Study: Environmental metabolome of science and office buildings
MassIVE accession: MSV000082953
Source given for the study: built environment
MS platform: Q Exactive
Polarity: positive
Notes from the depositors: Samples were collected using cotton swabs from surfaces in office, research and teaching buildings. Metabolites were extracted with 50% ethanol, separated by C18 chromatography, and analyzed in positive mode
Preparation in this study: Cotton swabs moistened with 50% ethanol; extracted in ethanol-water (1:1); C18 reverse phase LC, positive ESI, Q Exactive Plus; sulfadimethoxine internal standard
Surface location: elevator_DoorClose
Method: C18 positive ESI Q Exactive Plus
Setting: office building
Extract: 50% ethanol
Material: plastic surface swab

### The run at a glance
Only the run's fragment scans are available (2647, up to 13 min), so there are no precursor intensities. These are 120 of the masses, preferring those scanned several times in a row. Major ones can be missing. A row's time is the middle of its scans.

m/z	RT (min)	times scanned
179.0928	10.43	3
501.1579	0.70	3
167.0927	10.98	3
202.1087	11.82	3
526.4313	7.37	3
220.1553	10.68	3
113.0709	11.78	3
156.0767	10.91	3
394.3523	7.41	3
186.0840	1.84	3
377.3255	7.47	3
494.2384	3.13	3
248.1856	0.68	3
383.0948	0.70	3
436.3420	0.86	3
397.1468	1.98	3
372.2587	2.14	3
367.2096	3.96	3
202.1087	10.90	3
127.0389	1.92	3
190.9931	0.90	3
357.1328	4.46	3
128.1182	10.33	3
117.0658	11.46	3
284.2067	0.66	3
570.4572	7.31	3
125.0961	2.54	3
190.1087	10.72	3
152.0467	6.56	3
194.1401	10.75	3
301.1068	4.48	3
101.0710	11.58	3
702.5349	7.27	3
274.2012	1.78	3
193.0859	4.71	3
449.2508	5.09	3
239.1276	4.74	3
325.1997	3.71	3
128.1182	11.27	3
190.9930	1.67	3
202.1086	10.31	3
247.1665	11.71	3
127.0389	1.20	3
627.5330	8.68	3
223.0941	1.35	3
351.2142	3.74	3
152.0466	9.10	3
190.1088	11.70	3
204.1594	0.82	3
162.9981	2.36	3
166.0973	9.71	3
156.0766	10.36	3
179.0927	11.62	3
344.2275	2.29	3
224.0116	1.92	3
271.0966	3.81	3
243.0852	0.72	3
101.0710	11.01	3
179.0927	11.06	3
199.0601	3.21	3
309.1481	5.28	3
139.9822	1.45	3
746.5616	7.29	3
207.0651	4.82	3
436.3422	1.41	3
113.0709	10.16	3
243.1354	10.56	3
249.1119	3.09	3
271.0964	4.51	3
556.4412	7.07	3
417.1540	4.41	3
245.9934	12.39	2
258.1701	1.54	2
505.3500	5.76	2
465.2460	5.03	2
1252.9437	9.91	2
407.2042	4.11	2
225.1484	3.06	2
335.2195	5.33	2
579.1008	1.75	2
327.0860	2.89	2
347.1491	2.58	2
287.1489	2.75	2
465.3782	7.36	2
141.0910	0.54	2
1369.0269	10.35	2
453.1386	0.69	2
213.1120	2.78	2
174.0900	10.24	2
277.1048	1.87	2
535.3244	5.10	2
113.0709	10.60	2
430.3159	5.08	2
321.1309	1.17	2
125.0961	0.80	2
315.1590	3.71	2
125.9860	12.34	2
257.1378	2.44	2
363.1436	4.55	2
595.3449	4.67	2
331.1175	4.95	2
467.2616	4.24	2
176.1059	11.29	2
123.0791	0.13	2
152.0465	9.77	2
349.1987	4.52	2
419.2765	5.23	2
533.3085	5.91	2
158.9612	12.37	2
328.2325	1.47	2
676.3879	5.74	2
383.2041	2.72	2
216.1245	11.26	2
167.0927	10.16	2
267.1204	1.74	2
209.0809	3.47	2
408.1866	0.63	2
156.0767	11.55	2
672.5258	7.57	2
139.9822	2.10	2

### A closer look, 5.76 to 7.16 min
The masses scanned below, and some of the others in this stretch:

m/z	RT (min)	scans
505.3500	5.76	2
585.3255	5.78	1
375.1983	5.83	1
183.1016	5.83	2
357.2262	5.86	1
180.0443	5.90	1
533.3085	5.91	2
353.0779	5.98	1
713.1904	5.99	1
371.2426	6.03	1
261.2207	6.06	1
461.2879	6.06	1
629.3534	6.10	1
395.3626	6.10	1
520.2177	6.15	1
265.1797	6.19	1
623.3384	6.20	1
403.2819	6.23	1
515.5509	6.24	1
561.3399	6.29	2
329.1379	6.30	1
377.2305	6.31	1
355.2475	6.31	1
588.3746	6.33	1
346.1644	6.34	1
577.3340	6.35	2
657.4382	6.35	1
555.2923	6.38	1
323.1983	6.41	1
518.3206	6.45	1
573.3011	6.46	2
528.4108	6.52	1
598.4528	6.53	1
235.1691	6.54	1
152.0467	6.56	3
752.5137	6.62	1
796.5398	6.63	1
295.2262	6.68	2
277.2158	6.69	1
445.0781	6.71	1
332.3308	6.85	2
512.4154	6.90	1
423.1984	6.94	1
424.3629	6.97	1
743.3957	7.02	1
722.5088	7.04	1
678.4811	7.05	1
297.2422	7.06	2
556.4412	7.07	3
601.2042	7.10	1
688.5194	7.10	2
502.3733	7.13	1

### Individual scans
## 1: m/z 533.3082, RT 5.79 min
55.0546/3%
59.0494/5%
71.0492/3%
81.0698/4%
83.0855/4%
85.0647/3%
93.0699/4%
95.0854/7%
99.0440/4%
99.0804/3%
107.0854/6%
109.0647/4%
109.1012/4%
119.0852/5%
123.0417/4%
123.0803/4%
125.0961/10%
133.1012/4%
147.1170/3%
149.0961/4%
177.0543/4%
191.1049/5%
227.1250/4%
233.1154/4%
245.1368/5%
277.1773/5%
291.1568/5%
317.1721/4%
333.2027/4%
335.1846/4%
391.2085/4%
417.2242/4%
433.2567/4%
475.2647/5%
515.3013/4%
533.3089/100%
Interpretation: Ion C28H46NaO8+, likely [M+Na]+ of C28H46O8; structure open. (p = 0.93).
Peaks:
  533.3089 precursor
  475.2647 C25H40NaO7+
  417.2242 C22H34NaO6+
  391.2085 C20H32NaO6+
  335.1846 C19H27O5+
  333.2027 C18H30NaO4+
  317.1721 C17H26NaO4+
  291.1568 C15H24NaO4+
  277.1773 C15H26NaO3+
  245.1368 C10H22NaO5+
  233.1154 C12H18NaO3+
  227.1250 C10H20NaO4+
  191.1049 C10H16NaO2+
  177.0543 C10H9O3+
  149.0961 C10H13O+
  147.1170 C11H15+
  133.1012 C10H13+
  125.0961 C8H13O+
  123.0803 C8H11O+
  123.0417 C5H8NaO2+
  119.0852 C9H11+
  109.1012 C8H13+
  109.0647 C7H9O+
  107.0854 C8H11+
  99.0804 C6H11O+
  99.0440 C5H7O2+
  95.0854 C7H11+
  93.0699 C7H9+
  85.0647 C5H9O+
  83.0855 C6H11+
  81.0698 C6H9+
  71.0492 C4H7O+
  59.0494 C3H7O+
  55.0546 C4H7+

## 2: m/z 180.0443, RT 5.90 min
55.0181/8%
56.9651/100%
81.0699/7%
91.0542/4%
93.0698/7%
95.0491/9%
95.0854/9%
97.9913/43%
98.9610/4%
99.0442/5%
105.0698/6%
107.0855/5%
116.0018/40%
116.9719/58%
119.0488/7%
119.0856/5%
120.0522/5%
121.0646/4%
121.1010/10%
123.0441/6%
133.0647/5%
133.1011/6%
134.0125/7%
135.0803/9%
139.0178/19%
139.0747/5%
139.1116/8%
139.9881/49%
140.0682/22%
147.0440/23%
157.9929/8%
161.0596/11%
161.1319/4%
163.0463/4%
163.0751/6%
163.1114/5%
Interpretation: Low-mass fragments fit 105.0698 C8H9+, 55.0181 C3H3O+. No confident formula. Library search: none.

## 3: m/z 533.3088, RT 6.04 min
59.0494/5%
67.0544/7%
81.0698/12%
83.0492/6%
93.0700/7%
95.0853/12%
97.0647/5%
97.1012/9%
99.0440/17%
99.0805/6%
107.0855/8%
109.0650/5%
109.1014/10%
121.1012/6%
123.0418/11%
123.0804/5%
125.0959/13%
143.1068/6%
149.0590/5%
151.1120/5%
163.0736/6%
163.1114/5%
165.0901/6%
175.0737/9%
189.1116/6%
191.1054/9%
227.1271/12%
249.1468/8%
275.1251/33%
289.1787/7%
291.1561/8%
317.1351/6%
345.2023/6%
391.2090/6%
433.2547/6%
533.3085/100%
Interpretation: Ion formula probably C28H46NaO8+. (p = 0.59).
Peaks:
  533.3085 precursor
  433.2547 C23H38NaO6+
  391.2090 C20H32NaO6+
  345.2023 C19H30NaO4+
  317.1351 C16H22NaO5+
  291.1561 C15H24NaO4+
  289.1787 C18H25O3+
  275.1251 C14H20NaO4+
  249.1468 C13H22NaO3+
  227.1271 C12H19O4+
  189.1116 C9H17O4+
  175.0737 C9H12NaO2+
  165.0901 C10H13O2+
  163.1114 C11H15O+
  163.0736 C8H12NaO2+
  151.1120 C10H15O+
  149.0590 C9H9O2+
  143.1068 C8H15O2+
  125.0959 C8H13O+
  123.0804 C8H11O+
  123.0418 C5H8NaO2+
  121.1012 C9H13+
  109.1014 C8H13+
  109.0650 C7H9O+
  107.0855 C8H11+
  99.0805 C6H11O+
  99.0440 C5H7O2+
  97.1012 C7H13+
  97.0647 C6H9O+
  95.0853 C7H11+
  93.0700 C7H9+
  83.0492 C5H7O+
  81.0698 C6H9+
  67.0544 C5H7+
  59.0494 C3H7O+

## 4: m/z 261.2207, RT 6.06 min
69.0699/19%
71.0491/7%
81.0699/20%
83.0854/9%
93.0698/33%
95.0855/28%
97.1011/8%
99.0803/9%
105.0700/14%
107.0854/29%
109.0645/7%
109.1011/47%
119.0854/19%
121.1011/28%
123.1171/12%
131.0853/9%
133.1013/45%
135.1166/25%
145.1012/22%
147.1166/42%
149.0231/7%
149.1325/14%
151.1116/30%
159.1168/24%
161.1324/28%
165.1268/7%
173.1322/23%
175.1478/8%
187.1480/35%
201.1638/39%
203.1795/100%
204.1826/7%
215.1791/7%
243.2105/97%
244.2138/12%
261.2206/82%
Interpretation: The ion is C18H29O+. (p = 1.00).
Peaks:
  261.2206 precursor
  243.2105 C18H27+
  215.1791 C16H23+
  203.1795 C15H23+
  201.1638 C15H21+
  187.1480 C14H19+
  175.1478 C13H19+
  173.1322 C13H17+
  165.1268 C11H17O+
  161.1324 C12H17+
  159.1168 C12H15+
  151.1116 C10H15O+
  149.1325 C11H17+
  147.1166 C11H15+
  145.1012 C11H13+
  135.1166 C10H15+
  133.1013 C10H13+
  131.0853 C10H11+
  123.1171 C9H15+
  121.1011 C9H13+
  119.0854 C9H11+
  109.1011 C8H13+
  109.0645 C7H9O+
  107.0854 C8H11+
  105.0700 C8H9+
  99.0803 C6H11O+
  97.1011 C7H13+
  95.0855 C7H11+
  93.0698 C7H9+
  83.0854 C6H11+
  81.0699 C6H9+
  71.0491 C4H7O+
  69.0699 C5H9+

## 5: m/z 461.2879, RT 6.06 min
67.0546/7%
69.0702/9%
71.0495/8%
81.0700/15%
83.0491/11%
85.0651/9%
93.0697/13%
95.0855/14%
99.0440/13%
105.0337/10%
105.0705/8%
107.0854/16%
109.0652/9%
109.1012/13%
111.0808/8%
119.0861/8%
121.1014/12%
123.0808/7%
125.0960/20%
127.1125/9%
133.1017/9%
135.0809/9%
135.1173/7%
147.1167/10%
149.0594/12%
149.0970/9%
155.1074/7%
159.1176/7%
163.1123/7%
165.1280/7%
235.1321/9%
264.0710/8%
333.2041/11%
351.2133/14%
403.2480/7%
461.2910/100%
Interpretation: The ion is C27H41O6+. (p = 0.97).
Peaks:
  461.2910 precursor
  403.2480 C24H35O5+
  235.1321 C14H19O3+
  165.1280 C11H17O+
  163.1123 C11H15O+
  159.1176 C12H15+
  155.1074 C9H15O2+
  149.0970 C10H13O+
  149.0594 C9H9O2+
  147.1167 C11H15+
  135.1173 C10H15+
  135.0809 C9H11O+
  133.1017 C10H13+
  127.1125 C8H15O+
  125.0960 C8H13O+
  123.0808 C8H11O+
  121.1014 C9H13+
  119.0861 C9H11+
  111.0808 C7H11O+
  109.1012 C8H13+
  109.0652 C7H9O+
  107.0854 C8H11+
  105.0705 C8H9+
  105.0337 C7H5O+
  99.0440 C5H7O2+
  95.0855 C7H11+
  93.0697 C7H9+
  85.0651 C5H9O+
  83.0491 C5H7O+
  81.0700 C6H9+
  71.0495 C4H7O+
  69.0702 C5H9+
  67.0546 C5H7+

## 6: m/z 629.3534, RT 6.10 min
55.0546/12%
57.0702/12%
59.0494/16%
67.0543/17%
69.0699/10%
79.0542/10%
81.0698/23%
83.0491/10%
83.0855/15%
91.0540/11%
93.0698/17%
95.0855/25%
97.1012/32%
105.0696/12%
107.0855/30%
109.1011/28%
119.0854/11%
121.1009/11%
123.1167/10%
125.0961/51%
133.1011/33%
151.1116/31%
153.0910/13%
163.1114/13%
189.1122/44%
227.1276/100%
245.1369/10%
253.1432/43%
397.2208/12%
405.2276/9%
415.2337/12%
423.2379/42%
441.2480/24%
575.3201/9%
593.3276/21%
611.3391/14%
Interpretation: Ion C32H53O12+, likely [M+H]+ of C32H52O12; structure open. (p = 0.77).
Peaks:
  575.3201 C32H47O9+
  441.2480 C23H37O8+
  423.2379 C23H35O7+
  415.2337 C21H35O8+
  405.2276 C23H33O6+
  397.2208 C21H33O7+
  253.1432 C14H21O4+
  227.1276 C12H19O4+
  189.1122 C9H17O4+
  163.1114 C11H15O+
  153.0910 C9H13O2+
  151.1116 C10H15O+
  133.1011 C10H13+
  125.0961 C8H13O+
  123.1167 C9H15+
  121.1009 C9H13+
  119.0854 C9H11+
  109.1011 C8H13+
  107.0855 C8H11+
  105.0696 C8H9+
  97.1012 C7H13+
  95.0855 C7H11+
  93.0698 C7H9+
  91.0540 C7H7+
  83.0855 C6H11+
  83.0491 C5H7O+
  81.0698 C6H9+
  79.0542 C6H7+
  69.0699 C5H9+
  67.0543 C5H7+
  59.0494 C3H7O+
  57.0702 C4H9+
  55.0546 C4H7+

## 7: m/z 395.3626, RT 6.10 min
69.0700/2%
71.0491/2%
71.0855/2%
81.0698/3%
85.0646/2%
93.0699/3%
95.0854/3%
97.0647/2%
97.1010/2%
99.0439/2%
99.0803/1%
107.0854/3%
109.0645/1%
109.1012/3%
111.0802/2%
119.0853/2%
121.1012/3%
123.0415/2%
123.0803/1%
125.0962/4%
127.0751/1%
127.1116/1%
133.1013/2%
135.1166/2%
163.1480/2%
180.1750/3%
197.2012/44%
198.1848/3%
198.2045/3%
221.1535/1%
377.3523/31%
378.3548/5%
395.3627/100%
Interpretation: Ion formula probably C24H47N2O2+. (p = 0.83).
Peaks:
  395.3627 precursor
  377.3523 C24H45N2O+
  198.1848 C12H24NO+
  197.2012 C12H25N2+
  180.1750 C12H22N+
  163.1480 C12H19+
  135.1166 C10H15+
  133.1013 C10H13+
  125.0962 C8H13O+
  121.1012 C9H13+
  111.0802 C7H11O+
  109.1012 C8H13+
  107.0854 C8H11+
  99.0439 C5H7O2+
  95.0854 C7H11+
  93.0699 C7H9+
  81.0698 C6H9+
  71.0491 C4H7O+
  69.0700 C5H9+

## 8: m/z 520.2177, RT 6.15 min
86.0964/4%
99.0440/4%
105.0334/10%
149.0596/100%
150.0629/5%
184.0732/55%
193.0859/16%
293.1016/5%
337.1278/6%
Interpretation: Formula only (level 4): C26H30O10, [M+NH4]+.
Peaks:
  337.1278 C17H21O7+
  293.1016 C15H17O6+
  193.0859 C11H13O3+
  149.0596 C9H9O2+
  105.0334 C7H5O+
  99.0440 C5H7O2+

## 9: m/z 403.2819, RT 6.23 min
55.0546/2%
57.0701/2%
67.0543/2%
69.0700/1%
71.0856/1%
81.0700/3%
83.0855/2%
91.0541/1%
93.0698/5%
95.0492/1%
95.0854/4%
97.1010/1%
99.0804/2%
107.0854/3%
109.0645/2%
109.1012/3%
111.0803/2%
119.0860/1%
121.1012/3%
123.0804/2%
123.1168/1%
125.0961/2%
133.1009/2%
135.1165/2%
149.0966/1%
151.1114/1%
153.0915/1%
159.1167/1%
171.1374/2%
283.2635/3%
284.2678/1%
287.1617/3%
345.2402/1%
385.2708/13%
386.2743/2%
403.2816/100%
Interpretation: Ion C23H40NaO4+, likely [M+Na]+ of C23H40O4; structure open. (p = 0.91).
Peaks:
  403.2816 precursor
  385.2708 C23H38NaO3+
  345.2402 C20H34NaO3+
  287.1617 C16H24NaO3+
  283.2635 C18H35O2+
  171.1374 C10H19O2+
  159.1167 C12H15+
  153.0915 C9H13O2+
  151.1114 C10H15O+
  149.0966 C10H13O+
  135.1165 C10H15+
  133.1009 C10H13+
  125.0961 C8H13O+
  123.1168 C9H15+
  123.0804 C8H11O+
  121.1012 C9H13+
  119.0860 C9H11+
  111.0803 C7H11O+
  109.1012 C8H13+
  109.0645 C7H9O+
  107.0854 C8H11+
  99.0804 C6H11O+
  97.1010 C7H13+
  95.0854 C7H11+
  95.0492 C6H7O+
  93.0698 C7H9+
  91.0541 C7H7+
  83.0855 C6H11+
  81.0700 C6H9+
  71.0856 C5H11+
  69.0700 C5H9+
  67.0543 C5H7+
  57.0701 C4H9+
  55.0546 C4H7+

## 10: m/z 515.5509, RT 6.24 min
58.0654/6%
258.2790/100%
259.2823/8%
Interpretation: Ion formula probably C32H71N2O2+. (p = 0.78).
Peaks:
  258.2790 C16H36NO+
  58.0654 C3H8N+

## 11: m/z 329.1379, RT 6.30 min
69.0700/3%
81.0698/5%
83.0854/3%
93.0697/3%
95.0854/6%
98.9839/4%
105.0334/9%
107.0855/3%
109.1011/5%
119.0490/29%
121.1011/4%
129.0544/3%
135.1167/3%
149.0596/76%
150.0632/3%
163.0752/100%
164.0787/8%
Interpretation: [M+H]+ of C19H20O5; best candidate, uncertain: 2-(2-benzoyloxyethoxy)ethyl 4-methylbenzoate, Cc1ccc(C(=O)OCCOCCOC(=O)c2ccccc2)cc1. (p = 0.59). Likely class: Benzene and substituted derivatives.
Possible structures for C19H20O5 [M+H]+ (probability):
  2-(2-benzoyloxyethoxy)ethyl 4-methylbenzoate, Cc1ccc(C(=O)OCCOCCOC(=O)c2ccccc2)cc1, p=0.59
  none of these, p=0.41
Peaks:
  163.0752 C10H11O2+
  149.0596 C9H9O2+
  119.0490 C8H7O+
  109.1011 C8H13+
  105.0334 C7H5O+
  95.0854 C7H11+
  81.0698 C6H9+

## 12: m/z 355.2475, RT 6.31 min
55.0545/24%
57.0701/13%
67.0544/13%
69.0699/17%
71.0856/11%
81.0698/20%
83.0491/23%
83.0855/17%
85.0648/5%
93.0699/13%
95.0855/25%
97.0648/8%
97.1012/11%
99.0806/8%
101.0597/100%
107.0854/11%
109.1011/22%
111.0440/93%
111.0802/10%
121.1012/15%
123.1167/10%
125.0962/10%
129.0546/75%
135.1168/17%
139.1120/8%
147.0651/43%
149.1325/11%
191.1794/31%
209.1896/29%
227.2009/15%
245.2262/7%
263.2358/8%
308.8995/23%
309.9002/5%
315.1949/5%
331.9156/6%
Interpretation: The ion is C20H35O5+. (p = 0.98).
Peaks:
  245.2262 C18H29+
  227.2009 C14H27O2+
  209.1896 C14H25O+
  191.1794 C14H23+
  149.1325 C11H17+
  147.0651 C6H11O4+
  139.1120 C9H15O+
  135.1168 C10H15+
  129.0546 C6H9O3+
  125.0962 C8H13O+
  123.1167 C9H15+
  121.1012 C9H13+
  111.0802 C7H11O+
  111.0440 C6H7O2+
  109.1011 C8H13+
  107.0854 C8H11+
  101.0597 C5H9O2+
  99.0806 C6H11O+
  97.1012 C7H13+
  97.0648 C6H9O+
  95.0855 C7H11+
  93.0699 C7H9+
  85.0648 C5H9O+
  83.0855 C6H11+
  83.0491 C5H7O+
  81.0698 C6H9+
  71.0856 C5H11+
  69.0699 C5H9+
  67.0544 C5H7+
  57.0701 C4H9+
  55.0545 C4H7+

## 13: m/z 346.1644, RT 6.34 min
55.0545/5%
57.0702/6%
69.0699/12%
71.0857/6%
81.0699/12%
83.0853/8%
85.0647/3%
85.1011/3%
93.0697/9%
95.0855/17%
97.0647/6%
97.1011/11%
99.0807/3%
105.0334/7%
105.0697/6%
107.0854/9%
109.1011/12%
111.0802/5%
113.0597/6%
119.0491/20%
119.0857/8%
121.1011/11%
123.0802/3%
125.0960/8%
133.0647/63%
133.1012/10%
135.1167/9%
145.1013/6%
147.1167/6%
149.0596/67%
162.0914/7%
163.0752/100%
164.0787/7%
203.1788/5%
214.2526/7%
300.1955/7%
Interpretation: Comes out with scan 11, and together they fit one molecule, C19H20O5, as [M+H]+ there and [M+NH4]+ here. The ion is then C19H24NO5+.
Peaks:
  163.0752 C10H11O2+
  162.0914 C10H12NO+
  149.0596 C9H9O2+
  147.1167 C11H15+
  145.1013 C11H13+
  135.1167 C10H15+
  133.1012 C10H13+
  133.0647 C9H9O+
  125.0960 C8H13O+
  121.1011 C9H13+
  119.0857 C9H11+
  119.0491 C8H7O+
  113.0597 C6H9O2+
  111.0802 C7H11O+
  109.1011 C8H13+
  107.0854 C8H11+
  105.0697 C8H9+
  105.0334 C7H5O+
  97.1011 C7H13+
  97.0647 C6H9O+
  95.0855 C7H11+
  93.0697 C7H9+
  83.0853 C6H11+
  81.0699 C6H9+
  71.0857 C5H11+
  69.0699 C5H9+
  57.0702 C4H9+
  55.0545 C4H7+

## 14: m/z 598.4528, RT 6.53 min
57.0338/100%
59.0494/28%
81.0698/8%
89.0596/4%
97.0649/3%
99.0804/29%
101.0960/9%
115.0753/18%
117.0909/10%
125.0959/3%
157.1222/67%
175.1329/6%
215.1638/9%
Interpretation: Ion C30H64NO10+, likely [M+NH4]+ of C30H60O10; structure open. (p = 0.93). Likely class: Organooxygen compounds.
Possible structures for C30H60O10 [M+NH4]+ (probability):
  C=CCOCC(C)OCC(C)OCC(C)OCC(C)OCC(C)OCC(C)OCC(C)OCC(C)OCC(C)O (in silico), p=0.18
  C=CCOC(C)COC(C)COC(C)COC(C)COC(C)COC(C)COC(C)COC(C)COC(C)CO (in silico), p=0.05
  none of these, p=0.77
Peaks:
  215.1638 C12H23O3+
  175.1329 C9H19O3+
  157.1222 C9H17O2+
  117.0909 C6H13O2+
  115.0753 C6H11O2+
  101.0960 C6H13O+
  99.0804 C6H11O+
  89.0596 C4H9O2+
  81.0698 C6H9+
  59.0494 C3H7O+
  57.0338 C3H5O+

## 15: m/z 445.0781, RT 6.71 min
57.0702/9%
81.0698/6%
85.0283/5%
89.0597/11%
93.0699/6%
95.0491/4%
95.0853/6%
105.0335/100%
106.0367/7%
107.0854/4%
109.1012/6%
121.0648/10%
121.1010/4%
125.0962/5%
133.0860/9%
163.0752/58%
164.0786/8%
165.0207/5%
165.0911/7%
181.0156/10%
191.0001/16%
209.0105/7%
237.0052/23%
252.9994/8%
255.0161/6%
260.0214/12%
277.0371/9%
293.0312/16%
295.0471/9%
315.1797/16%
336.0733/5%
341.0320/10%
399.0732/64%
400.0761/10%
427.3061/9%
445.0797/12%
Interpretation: Neutral losses: CH2O2 to 399.0732. Low-mass fragments fit 165.0911 C10H13O2+, 133.0860 C6H13O3+, 125.0962 C8H13O+, 121.0648 C8H9O+, 109.1012 C8H13+, 95.0853 C7H11+, 93.0699 C7H9+, 89.0597 C4H9O2+, 81.0698 C6H9+, 57.0702 C4H9+. No confident formula. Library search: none.

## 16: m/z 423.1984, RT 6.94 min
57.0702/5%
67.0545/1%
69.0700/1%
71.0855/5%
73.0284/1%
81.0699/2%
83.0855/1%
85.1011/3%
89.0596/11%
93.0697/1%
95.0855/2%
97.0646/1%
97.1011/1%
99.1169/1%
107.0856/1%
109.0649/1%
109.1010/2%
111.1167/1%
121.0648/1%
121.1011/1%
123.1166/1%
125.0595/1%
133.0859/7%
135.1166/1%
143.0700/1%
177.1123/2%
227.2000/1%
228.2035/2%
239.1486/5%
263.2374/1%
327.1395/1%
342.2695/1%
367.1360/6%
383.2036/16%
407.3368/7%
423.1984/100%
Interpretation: Ion C20H32NaO8+, likely [M+Na]+ of C20H32O8; structure open. Another ion of the same compound would help confirm this. (p = 0.92).
Peaks:
  423.1984 precursor
  367.1360 C16H24NaO8+
  239.1486 C10H23O6+
  227.2000 C14H27O2+
  177.1123 C8H17O4+
  143.0700 C7H11O3+
  135.1166 C10H15+
  133.0859 C6H13O3+
  125.0595 C7H9O2+
  123.1166 C9H15+
  121.1011 C9H13+
  121.0648 C8H9O+
  111.1167 C8H15+
  109.1010 C8H13+
  109.0649 C7H9O+
  107.0856 C8H11+
  99.1169 C7H15+
  97.1011 C7H13+
  97.0646 C6H9O+
  95.0855 C7H11+
  93.0697 C7H9+
  89.0596 C4H9O2+
  85.1011 C6H13+
  83.0855 C6H11+
  81.0699 C6H9+
  71.0855 C5H11+
  69.0700 C5H9+
  67.0545 C5H7+
  57.0702 C4H9+

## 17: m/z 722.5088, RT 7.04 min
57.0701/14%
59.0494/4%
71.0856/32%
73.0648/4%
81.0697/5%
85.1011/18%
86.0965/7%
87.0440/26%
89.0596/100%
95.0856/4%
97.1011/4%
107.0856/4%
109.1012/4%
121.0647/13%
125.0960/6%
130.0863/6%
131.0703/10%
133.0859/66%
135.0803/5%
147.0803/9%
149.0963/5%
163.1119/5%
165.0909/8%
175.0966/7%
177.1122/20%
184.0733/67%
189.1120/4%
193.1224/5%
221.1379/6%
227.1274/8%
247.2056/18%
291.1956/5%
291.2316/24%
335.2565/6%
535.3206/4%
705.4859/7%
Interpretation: Formula only (level 4): ion C41H73NO7P+; adduct uncertain.
Peaks:
  705.4859 C41H70O7P+
  291.2316 C19H31O2+
  291.1956 C18H27O3+
  247.2056 C17H27O+
  227.1274 C12H19O4+
  193.1224 C12H17O2+
  189.1120 C9H17O4+
  184.0733 C5H15NO4P+
  175.0966 C8H15O4+
  165.0909 C10H13O2+
  163.1119 C11H15O+
  149.0963 C10H13O+
  147.0803 C10H11O+
  135.0803 C9H11O+
  131.0703 C6H11O3+
  130.0863 C6H12NO2+
  125.0960 C8H13O+
  121.0647 C8H9O+
  107.0856 C8H11+
  97.1011 C7H13+
  95.0856 C7H11+
  87.0440 C4H7O2+
  86.0965 C5H12N+
  85.1011 C6H13+
  81.0697 C6H9+
  71.0856 C5H11+
  57.0701 C4H9+

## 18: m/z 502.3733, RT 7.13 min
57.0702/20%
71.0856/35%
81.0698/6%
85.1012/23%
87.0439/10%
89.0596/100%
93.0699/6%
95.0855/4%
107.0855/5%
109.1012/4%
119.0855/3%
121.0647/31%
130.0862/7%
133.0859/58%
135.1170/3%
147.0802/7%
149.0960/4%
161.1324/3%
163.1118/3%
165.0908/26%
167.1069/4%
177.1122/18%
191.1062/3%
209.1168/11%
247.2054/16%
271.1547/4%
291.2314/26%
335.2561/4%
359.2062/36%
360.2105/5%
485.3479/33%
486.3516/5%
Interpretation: The ion is C27H52NO7+. (p = 1.00).
Peaks:
  485.3479 C27H49O7+
  359.2062 C18H31O7+
  247.2054 C17H27O+
  209.1168 C12H17O3+
  165.0908 C10H13O2+
  149.0960 C10H13O+
  147.0802 C10H11O+
  121.0647 C8H9O+
  109.1012 C8H13+
  107.0855 C8H11+
  95.0855 C7H11+
  93.0699 C7H9+
  87.0439 C4H7O2+
  85.1012 C6H13+
  81.0698 C6H9+
  71.0856 C5H11+
  57.0702 C4H9+

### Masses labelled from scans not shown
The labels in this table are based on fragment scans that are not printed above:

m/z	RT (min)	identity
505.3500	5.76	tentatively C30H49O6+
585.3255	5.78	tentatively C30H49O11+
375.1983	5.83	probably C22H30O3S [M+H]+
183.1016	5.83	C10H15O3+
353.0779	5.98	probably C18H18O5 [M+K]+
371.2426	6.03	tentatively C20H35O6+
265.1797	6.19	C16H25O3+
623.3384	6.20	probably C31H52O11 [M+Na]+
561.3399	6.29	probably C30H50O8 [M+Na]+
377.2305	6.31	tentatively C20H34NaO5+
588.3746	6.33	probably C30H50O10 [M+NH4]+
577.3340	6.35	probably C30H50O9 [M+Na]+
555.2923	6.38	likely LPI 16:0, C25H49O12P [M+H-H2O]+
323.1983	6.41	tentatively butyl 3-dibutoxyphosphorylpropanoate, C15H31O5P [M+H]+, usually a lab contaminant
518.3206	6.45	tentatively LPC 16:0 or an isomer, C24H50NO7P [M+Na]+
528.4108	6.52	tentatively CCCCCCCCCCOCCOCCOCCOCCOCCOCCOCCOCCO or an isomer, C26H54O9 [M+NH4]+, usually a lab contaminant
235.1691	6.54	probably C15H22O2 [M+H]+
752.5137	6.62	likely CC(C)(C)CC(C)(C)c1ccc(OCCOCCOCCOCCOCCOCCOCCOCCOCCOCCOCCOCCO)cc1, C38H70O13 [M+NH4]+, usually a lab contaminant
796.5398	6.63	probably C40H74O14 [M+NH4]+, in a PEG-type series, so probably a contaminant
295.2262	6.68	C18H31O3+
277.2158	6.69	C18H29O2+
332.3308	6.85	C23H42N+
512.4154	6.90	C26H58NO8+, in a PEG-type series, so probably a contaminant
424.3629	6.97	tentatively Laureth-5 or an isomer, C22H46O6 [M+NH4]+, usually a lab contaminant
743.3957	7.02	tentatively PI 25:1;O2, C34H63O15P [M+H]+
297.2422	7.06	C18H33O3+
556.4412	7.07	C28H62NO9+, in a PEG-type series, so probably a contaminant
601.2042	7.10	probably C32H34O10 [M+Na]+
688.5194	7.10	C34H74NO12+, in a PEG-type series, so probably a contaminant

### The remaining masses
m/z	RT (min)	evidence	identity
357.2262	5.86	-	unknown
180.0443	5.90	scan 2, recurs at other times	unknown (perhaps background, or a peak's tail)
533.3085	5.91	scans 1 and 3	probably C28H46O8 [M+Na]+
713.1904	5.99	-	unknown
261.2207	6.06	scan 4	C18H29O+
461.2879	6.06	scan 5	C27H41O6+
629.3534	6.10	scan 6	probably C32H52O12 [M+H]+
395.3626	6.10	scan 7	tentatively C24H47N2O2+
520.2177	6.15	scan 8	probably C26H30O10 [M+NH4]+
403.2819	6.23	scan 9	probably C23H40O4 [M+Na]+
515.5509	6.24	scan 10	tentatively C32H71N2O2+
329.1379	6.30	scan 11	tentatively 2-(2-benzoyloxyethoxy)ethyl 4-methylbenzoate, C19H20O5 [M+H]+, usually a lab contaminant
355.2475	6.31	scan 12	C20H35O5+
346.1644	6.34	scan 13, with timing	probably [M+NH4]+ of the molecule that gives 329.1379 (tentatively 2-(2-benzoyloxyethoxy)ethyl 4-methylbenzoate), usually a lab contaminant
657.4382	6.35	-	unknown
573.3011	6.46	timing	probably [M+H]+ of the molecule that gives 555.2923 (likely LPI 16:0)
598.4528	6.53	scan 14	probably C30H60O10 [M+NH4]+
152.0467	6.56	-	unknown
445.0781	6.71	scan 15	unknown
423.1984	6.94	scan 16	probably C20H32O8 [M+Na]+
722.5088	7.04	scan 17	C41H73NO7P+
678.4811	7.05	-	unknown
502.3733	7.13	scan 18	C27H52NO7+

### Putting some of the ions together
- At 6.30 min, 2 masses probably come from one molecule, tentatively 2-(2-benzoyloxyethoxy)ethyl 4-methylbenzoate (C19H20O5), usually a lab contaminant: 329.1379 [M+H]+ and 346.1644 [M+NH4]+.
- At 6.38 min, 2 masses probably come from one molecule, likely LPI 16:0 (C25H49O12P): 555.2923 [M+H-H2O]+ and 573.3011 [M+H]+.